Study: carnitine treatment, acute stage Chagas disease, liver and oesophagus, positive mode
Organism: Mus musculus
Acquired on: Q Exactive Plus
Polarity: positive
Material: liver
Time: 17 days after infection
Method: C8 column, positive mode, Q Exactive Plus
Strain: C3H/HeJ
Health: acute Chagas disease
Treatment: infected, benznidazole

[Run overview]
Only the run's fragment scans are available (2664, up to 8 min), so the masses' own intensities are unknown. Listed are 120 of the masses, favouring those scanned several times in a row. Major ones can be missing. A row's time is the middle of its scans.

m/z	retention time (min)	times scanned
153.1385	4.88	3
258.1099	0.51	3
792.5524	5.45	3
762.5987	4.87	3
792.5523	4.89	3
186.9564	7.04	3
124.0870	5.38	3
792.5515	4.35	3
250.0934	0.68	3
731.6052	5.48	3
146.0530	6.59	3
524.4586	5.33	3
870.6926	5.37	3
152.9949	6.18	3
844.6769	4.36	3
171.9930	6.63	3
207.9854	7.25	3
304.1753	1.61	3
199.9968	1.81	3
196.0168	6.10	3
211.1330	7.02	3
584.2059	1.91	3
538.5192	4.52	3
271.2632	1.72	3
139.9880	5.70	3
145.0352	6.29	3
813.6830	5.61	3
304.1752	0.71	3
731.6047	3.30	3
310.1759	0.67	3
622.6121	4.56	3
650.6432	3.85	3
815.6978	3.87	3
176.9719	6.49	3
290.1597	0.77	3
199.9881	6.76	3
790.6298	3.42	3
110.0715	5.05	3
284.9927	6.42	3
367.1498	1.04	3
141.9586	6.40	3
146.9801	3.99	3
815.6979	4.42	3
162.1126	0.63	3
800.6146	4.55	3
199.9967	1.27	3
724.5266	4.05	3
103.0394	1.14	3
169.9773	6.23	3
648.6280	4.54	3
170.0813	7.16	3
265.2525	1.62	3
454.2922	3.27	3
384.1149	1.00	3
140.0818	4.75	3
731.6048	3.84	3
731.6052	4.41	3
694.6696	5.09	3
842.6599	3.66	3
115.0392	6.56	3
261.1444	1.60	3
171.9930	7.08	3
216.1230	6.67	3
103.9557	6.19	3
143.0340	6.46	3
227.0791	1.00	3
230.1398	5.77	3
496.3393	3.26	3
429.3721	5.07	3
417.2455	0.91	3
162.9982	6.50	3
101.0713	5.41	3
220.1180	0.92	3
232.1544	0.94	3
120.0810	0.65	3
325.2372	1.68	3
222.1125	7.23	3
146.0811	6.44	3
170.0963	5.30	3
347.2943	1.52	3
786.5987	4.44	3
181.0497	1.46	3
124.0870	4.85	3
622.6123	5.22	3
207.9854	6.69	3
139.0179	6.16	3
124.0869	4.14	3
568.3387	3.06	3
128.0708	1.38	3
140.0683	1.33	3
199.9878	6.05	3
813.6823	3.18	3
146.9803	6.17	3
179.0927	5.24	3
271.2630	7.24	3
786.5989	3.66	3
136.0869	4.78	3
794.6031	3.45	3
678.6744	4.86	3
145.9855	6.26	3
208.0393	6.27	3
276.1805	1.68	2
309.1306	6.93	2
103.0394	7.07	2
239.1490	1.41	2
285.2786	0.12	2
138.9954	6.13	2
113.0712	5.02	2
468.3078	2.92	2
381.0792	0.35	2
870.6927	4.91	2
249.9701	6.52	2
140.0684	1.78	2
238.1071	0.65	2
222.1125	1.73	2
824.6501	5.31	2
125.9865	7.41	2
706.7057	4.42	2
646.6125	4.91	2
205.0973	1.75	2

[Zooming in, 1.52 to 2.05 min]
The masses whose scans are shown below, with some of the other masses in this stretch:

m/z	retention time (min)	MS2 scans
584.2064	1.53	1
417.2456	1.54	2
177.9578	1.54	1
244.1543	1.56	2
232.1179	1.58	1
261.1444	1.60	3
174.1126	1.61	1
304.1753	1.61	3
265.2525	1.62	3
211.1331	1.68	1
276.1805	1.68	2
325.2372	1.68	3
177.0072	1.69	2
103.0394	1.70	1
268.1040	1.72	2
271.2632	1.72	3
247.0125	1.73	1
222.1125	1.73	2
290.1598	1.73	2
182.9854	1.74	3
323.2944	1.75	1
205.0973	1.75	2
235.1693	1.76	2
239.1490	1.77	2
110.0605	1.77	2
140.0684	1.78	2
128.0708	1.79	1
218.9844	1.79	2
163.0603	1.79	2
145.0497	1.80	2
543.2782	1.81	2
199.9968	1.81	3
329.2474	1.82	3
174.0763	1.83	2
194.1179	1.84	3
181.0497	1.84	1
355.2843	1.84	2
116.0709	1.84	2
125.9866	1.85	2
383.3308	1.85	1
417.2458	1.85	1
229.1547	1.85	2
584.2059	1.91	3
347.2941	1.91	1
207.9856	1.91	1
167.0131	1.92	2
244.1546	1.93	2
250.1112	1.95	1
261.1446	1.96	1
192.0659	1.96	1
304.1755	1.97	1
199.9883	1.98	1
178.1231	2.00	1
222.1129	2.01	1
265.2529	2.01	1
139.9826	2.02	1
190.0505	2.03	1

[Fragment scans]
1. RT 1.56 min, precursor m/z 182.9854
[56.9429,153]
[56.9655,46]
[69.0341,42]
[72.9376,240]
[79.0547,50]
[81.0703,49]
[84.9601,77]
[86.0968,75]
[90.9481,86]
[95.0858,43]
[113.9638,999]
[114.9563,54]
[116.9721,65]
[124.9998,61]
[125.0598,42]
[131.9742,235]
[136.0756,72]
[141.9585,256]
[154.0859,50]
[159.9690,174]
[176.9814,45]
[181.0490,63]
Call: Reads as iron adduct ion (FeC5H7N2O2+). Estimated probability 0.76.

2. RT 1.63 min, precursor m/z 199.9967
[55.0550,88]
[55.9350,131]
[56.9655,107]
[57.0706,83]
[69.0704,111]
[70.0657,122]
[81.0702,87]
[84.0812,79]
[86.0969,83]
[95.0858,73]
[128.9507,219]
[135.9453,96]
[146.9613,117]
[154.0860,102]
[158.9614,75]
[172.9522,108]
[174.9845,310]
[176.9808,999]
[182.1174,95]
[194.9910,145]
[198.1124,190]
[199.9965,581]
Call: Reads as iron adduct ion (FeC2H9N4O2Na+). Estimated probability 0.93.

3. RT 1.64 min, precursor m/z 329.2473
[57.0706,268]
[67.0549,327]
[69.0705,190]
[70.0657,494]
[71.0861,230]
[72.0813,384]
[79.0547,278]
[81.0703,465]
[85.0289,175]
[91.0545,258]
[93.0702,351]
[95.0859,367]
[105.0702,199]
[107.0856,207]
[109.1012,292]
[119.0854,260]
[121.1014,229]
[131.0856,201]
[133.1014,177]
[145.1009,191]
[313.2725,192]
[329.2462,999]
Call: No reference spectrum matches. No confident formula. By mass alone: 95.0859 C7H11+, 93.0702 C7H9+, 81.0703 C6H9+, 72.0813 C4H10N+, 70.0657 C4H8N+. Possible markers: 70.0657 (proline immonium).

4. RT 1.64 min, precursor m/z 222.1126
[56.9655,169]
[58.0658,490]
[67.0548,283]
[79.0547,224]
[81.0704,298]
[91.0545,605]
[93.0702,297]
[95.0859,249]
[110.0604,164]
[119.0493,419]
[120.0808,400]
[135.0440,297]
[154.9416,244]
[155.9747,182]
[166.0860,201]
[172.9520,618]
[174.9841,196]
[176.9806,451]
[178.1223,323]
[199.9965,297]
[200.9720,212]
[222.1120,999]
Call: The ion is C12H16NO3+. This scan alone may not settle the call. Estimated probability 0.96.

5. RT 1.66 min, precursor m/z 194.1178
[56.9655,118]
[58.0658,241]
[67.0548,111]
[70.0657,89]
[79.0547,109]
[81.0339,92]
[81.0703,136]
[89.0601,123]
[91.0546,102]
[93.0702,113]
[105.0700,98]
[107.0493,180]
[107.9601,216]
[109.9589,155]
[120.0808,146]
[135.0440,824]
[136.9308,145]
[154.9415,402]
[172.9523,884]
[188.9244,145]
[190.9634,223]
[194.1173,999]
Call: Ion C11H16NO2+, likely [M+H]+ of C11H15NO2; structure open. Estimated probability 0.83.

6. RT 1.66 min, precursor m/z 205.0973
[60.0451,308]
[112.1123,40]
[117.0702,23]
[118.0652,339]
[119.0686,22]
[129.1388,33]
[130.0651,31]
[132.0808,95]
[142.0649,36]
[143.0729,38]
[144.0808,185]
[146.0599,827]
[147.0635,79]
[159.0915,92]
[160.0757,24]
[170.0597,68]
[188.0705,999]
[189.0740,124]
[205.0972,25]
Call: Level 2: Tryptophan | C11H12N2O2 | [M+H]+ | NC(Cc1c[nH]c2ccccc12)C(=O)O Could also be O=C(O)CNCc1c[nH]c2ccccc12.

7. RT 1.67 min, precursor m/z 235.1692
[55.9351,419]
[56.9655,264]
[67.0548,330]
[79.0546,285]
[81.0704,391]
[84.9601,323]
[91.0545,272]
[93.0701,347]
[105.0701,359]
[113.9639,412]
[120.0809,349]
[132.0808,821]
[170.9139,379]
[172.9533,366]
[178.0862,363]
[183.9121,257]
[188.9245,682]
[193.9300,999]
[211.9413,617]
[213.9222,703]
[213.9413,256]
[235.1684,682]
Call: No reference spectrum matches. No confident formula. By mass alone: 105.0701 C8H9+, 93.0701 C7H9+, 81.0704 C6H9+, 79.0546 C6H7+, 67.0548 C5H7+.

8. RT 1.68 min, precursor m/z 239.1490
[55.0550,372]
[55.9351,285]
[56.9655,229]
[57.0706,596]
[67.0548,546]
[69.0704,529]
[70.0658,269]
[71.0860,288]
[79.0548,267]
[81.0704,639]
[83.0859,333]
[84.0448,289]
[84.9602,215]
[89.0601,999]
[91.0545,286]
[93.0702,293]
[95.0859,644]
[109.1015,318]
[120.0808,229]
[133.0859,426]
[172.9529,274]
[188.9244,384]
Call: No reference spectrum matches. No confident formula. By mass alone: 89.0601 C4H9O2+, 84.0448 C4H6NO+, 67.0548 C5H7+, 57.0706 C4H9+, 55.0550 C4H7+. Possible markers: 89.0601 (polyethylene glycol unit), 84.0448 (glutamate or glutamine fragment).

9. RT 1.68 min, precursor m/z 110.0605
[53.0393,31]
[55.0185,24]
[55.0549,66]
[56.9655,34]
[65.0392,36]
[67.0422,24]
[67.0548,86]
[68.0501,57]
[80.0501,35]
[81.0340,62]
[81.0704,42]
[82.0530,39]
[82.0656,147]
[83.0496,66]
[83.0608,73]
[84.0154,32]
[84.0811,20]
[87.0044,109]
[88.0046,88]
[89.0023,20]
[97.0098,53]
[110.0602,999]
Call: Tentative composition C6H8NO+. This scan alone may not settle the call. Estimated probability 0.67.

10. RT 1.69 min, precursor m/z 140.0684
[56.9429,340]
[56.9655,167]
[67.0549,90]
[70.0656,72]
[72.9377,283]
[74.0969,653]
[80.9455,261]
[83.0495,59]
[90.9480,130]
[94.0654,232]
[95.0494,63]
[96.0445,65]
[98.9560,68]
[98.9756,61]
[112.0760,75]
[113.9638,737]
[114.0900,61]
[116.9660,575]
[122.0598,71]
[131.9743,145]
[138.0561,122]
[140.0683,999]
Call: Reads as inorganic or metal-containing ion. This scan alone may not settle the call. Estimated probability 0.78.

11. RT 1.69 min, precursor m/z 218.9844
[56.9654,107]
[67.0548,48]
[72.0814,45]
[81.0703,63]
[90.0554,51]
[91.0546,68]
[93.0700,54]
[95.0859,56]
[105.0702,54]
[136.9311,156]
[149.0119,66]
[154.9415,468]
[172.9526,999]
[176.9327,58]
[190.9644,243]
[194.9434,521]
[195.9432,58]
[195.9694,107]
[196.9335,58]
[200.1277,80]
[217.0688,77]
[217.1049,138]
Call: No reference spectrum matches. No confident formula.

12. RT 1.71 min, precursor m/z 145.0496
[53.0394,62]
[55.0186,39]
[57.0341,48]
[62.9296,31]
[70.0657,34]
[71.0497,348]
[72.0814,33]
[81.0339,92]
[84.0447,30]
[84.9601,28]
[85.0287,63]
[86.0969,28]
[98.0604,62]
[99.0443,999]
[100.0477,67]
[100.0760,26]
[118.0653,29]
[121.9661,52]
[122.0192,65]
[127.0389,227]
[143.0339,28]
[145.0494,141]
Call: The ion is C6H9O4+. Estimated probability 1.00.

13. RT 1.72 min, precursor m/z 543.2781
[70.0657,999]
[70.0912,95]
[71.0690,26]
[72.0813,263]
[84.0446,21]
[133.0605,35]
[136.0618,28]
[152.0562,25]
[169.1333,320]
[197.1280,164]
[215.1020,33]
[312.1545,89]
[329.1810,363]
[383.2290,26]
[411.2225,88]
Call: Ion C23H39N6O9+, likely [M+H]+ of C23H38N6O9; structure open. Estimated probability 0.98. Class: Polypeptides.
Structure candidates for C23H38N6O9 [M+H]+, most likely first:
  CC(C)C(N)C(=O)NC(CC(=O)O)C(=O)N1CCCC1C(=O)NC(C(=O)NC(CC(N)=O)C(=O)O)C(C)C (in silico) (20%)
  something else (80%)

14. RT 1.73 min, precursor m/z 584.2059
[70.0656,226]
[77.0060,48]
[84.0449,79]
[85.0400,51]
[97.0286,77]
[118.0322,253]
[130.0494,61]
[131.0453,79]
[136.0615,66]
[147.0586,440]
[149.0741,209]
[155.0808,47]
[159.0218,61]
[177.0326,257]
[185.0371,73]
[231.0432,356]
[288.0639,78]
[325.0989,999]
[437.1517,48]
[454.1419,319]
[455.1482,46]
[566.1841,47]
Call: Ion C21H38N5O10S2+, likely [M+H]+ of C21H37N5O10S2; structure open. Estimated probability 0.92.
Structure candidates for C21H37N5O10S2 [M+H]+, most likely first:
  CC(C)(CO)C(O)C(=O)NCCC(=O)NCCSSCC(NC(=O)CCC(N)C(=O)O)C(=O)NCC(=O)O (in silico) (23%)
  something else (77%)

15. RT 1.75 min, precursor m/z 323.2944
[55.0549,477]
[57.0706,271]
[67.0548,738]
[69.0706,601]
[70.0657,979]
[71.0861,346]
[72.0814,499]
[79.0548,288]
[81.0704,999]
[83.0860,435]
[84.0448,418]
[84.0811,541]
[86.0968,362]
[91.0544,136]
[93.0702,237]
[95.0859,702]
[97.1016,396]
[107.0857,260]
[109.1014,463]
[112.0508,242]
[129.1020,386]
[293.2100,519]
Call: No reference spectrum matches. No confident formula. By mass alone: 95.0859 C7H11+, 81.0704 C6H9+, 70.0657 C4H8N+, 69.0706 C5H9+, 67.0548 C5H7+. Possible markers: 70.0657 (proline immonium).

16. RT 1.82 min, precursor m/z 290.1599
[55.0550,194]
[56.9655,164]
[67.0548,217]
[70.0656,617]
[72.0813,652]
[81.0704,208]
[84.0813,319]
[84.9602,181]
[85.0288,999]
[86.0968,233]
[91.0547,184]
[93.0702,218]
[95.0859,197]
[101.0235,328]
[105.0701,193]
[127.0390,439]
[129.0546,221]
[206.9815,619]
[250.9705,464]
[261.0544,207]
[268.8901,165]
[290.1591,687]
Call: Level 3: CAR 6:1;O2 | C13H23NO6 | [M+H]+.

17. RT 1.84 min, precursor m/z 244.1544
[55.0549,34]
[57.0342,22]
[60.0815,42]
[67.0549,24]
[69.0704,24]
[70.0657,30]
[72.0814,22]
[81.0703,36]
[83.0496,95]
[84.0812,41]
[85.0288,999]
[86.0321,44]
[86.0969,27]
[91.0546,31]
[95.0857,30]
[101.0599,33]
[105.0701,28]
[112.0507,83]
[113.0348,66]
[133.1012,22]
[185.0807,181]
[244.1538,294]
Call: Level 3: CAR 5:1 | C12H21NO4 | [M+H]+.

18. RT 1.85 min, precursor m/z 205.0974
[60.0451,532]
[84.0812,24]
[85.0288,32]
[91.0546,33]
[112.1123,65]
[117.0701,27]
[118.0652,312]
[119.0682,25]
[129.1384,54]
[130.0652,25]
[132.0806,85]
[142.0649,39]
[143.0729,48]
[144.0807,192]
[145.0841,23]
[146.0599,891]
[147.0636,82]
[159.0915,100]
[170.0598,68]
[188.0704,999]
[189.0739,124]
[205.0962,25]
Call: Tentative: Tryptophan (C11H12N2O2, [M+H]+), C(=O)(O)C(N)Cc1c[nH]c2ccccc12, or a close isomer. Could also be O=C(O)CNCc1c[nH]c2ccccc12.

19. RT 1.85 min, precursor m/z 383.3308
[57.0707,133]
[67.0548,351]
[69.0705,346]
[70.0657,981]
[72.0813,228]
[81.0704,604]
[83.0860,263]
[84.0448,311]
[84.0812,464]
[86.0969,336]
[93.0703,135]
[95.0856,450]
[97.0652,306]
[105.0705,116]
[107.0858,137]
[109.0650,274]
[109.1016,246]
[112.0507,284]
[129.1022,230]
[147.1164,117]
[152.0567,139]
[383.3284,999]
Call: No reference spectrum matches. No confident formula. By mass alone: 95.0856 C7H11+, 84.0812 C5H10N+, 81.0704 C6H9+, 70.0657 C4H8N+, 67.0548 C5H7+. Possible markers: 84.0812 (lysine or pipecolate immonium), 70.0657 (proline immonium).

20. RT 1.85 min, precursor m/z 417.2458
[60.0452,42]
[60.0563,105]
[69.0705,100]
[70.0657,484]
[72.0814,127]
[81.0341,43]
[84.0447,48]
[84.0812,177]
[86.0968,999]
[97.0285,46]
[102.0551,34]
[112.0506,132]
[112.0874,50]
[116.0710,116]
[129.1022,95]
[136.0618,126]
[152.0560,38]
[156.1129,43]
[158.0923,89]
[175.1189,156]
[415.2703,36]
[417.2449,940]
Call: Ion C17H33N6O6+, likely [M+H]+ of C17H32N6O6; structure open. Estimated probability 0.96. Class: Polypeptides.

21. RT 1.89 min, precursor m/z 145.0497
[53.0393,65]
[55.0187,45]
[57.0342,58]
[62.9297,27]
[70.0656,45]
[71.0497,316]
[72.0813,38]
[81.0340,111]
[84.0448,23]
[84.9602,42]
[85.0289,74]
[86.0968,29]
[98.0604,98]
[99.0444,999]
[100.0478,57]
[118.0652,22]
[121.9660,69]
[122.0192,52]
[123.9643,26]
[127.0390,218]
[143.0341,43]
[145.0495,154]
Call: The ion is C6H9O4+. Estimated probability 1.00.

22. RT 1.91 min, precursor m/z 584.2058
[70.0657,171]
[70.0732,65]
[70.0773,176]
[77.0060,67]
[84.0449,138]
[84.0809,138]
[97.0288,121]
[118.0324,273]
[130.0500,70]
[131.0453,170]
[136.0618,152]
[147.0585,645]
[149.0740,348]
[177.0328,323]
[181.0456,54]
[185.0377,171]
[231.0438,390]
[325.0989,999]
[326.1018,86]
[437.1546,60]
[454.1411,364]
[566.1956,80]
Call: Ion C21H38N5O10S2+, likely [M+H]+ of C21H37N5O10S2; structure open. Estimated probability 0.92.
Structure candidates for C21H37N5O10S2 [M+H]+, most likely first:
  CC(C)(CO)C(O)C(=O)NCCC(=O)NCCSSCC(NC(=O)CCC(N)C(=O)O)C(=O)NCC(=O)O (in silico) (23%)
  something else (77%)

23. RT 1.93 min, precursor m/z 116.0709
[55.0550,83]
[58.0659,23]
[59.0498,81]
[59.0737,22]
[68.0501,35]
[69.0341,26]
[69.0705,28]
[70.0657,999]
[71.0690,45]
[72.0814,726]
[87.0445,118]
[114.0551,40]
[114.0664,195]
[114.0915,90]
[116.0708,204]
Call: Ion C5H10NO2+, likely [M+H]+ of C5H9NO2; structure open. Estimated probability 0.97. Class: Carboxylic acids and derivatives.
Structure candidates for C5H9NO2 [M+H]+, most likely first:
  Proline, O=C(O)C1CCCN1 (34%)
  2-imino-3-methylbutanoic acid, CC(C)C(=N)C(=O)O (4%)
  2-(prop-1-enylamino)acetic acid, CC=CNCC(=O)O (3%)
  something else (59%)

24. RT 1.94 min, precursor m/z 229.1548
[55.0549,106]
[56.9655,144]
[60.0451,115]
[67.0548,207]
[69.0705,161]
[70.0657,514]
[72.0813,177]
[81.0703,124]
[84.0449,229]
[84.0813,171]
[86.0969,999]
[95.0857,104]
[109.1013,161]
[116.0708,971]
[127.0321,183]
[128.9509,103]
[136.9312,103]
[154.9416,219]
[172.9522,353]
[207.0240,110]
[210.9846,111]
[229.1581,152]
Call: Ion C11H21N2O3+, likely [M+H]+ of C11H20N2O3; structure open. Estimated probability 0.91. Class: Carboxylic acids and derivatives.

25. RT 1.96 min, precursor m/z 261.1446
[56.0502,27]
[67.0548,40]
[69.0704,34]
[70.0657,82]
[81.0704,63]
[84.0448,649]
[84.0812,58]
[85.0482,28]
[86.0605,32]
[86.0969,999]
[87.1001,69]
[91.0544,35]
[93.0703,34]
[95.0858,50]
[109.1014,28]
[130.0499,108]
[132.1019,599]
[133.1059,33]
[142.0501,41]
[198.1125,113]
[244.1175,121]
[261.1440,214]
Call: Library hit: gamma-Glutamylleucine; C11H20N2O5; [M+H]+; CC(C)CC(NC(=O)CCC(N)C(=O)O)C(=O)O. Isomers are not excluded. Class: Organic acids and derivatives > Carboxylic acids and derivatives.

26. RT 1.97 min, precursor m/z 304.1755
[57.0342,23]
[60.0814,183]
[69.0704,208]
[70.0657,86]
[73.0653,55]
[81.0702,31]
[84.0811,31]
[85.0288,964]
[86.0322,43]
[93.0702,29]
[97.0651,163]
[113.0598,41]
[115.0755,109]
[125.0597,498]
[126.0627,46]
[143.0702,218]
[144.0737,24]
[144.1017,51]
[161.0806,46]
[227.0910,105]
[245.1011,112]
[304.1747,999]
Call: acylcarnitine; CAR 7:1;O2; C14H25NO6; [M+H]+. The places of the oxygens and of any double bond are not determined.

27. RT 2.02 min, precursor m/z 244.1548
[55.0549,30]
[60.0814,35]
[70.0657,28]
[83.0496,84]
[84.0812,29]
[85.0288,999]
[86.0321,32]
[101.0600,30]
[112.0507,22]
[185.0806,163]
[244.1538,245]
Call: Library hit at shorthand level: CAR 5:1 | C12H22NO4 | [M]+. Double-bond position and branching are not determined. Compound class: acylcarnitine.

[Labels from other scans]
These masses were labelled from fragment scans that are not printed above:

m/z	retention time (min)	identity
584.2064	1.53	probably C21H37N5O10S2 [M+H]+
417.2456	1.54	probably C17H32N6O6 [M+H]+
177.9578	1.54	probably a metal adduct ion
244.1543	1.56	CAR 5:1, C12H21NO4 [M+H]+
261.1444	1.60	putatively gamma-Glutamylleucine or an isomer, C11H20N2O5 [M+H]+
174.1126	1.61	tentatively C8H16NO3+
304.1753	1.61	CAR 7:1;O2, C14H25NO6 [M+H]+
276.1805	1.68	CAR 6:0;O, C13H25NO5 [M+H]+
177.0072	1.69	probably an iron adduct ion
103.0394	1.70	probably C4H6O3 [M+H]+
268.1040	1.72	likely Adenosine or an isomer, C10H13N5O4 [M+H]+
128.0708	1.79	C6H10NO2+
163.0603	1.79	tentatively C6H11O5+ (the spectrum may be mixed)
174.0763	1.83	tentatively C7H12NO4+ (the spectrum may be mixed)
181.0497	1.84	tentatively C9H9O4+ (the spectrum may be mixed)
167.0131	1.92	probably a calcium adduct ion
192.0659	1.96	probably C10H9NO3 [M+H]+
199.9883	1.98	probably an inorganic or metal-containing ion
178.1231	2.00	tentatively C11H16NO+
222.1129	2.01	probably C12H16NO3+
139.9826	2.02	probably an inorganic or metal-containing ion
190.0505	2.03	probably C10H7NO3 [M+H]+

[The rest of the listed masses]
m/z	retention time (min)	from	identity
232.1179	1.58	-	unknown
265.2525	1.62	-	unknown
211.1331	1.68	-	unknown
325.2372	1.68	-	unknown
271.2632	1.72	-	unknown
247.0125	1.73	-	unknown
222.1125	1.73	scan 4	probably C12H16NO3+
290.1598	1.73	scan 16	CAR 6:1;O2, C13H23NO6 [M+H]+
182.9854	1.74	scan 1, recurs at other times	probably an iron adduct ion (perhaps background, or a peak's tail)
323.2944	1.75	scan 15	unknown
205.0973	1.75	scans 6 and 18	putatively Tryptophan or an isomer, C11H12N2O2 [M+H]+
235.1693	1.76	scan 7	unknown
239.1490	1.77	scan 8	unknown
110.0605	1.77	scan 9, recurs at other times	tentatively C6H8NO+ (perhaps background, or a peak's tail)
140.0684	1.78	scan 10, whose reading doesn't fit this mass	unknown
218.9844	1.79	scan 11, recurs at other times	unknown (perhaps background, or a peak's tail)
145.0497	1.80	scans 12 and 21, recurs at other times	C6H9O4+ (perhaps background, or a peak's tail)
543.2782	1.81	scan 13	probably C23H38N6O9 [M+H]+
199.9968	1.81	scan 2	probably an iron adduct ion
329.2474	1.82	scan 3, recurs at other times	unknown (perhaps background, or a peak's tail)
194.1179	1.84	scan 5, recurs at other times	probably C11H15NO2 [M+H]+ (perhaps background, or a peak's tail)
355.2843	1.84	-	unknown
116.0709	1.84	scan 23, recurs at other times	probably C5H9NO2 [M+H]+ (perhaps background, or a peak's tail)
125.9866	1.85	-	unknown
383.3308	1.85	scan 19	unknown
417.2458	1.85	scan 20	probably C17H32N6O6 [M+H]+
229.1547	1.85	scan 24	probably C11H20N2O3 [M+H]+
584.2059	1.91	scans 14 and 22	probably C21H37N5O10S2 [M+H]+
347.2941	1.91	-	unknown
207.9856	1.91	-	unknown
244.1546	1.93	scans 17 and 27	CAR 5:1, C12H21NO4 [M+H]+
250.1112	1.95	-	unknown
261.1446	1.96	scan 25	putatively gamma-Glutamylleucine or an isomer, C11H20N2O5 [M+H]+
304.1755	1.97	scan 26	CAR 7:1;O2, C14H25NO6 [M+H]+
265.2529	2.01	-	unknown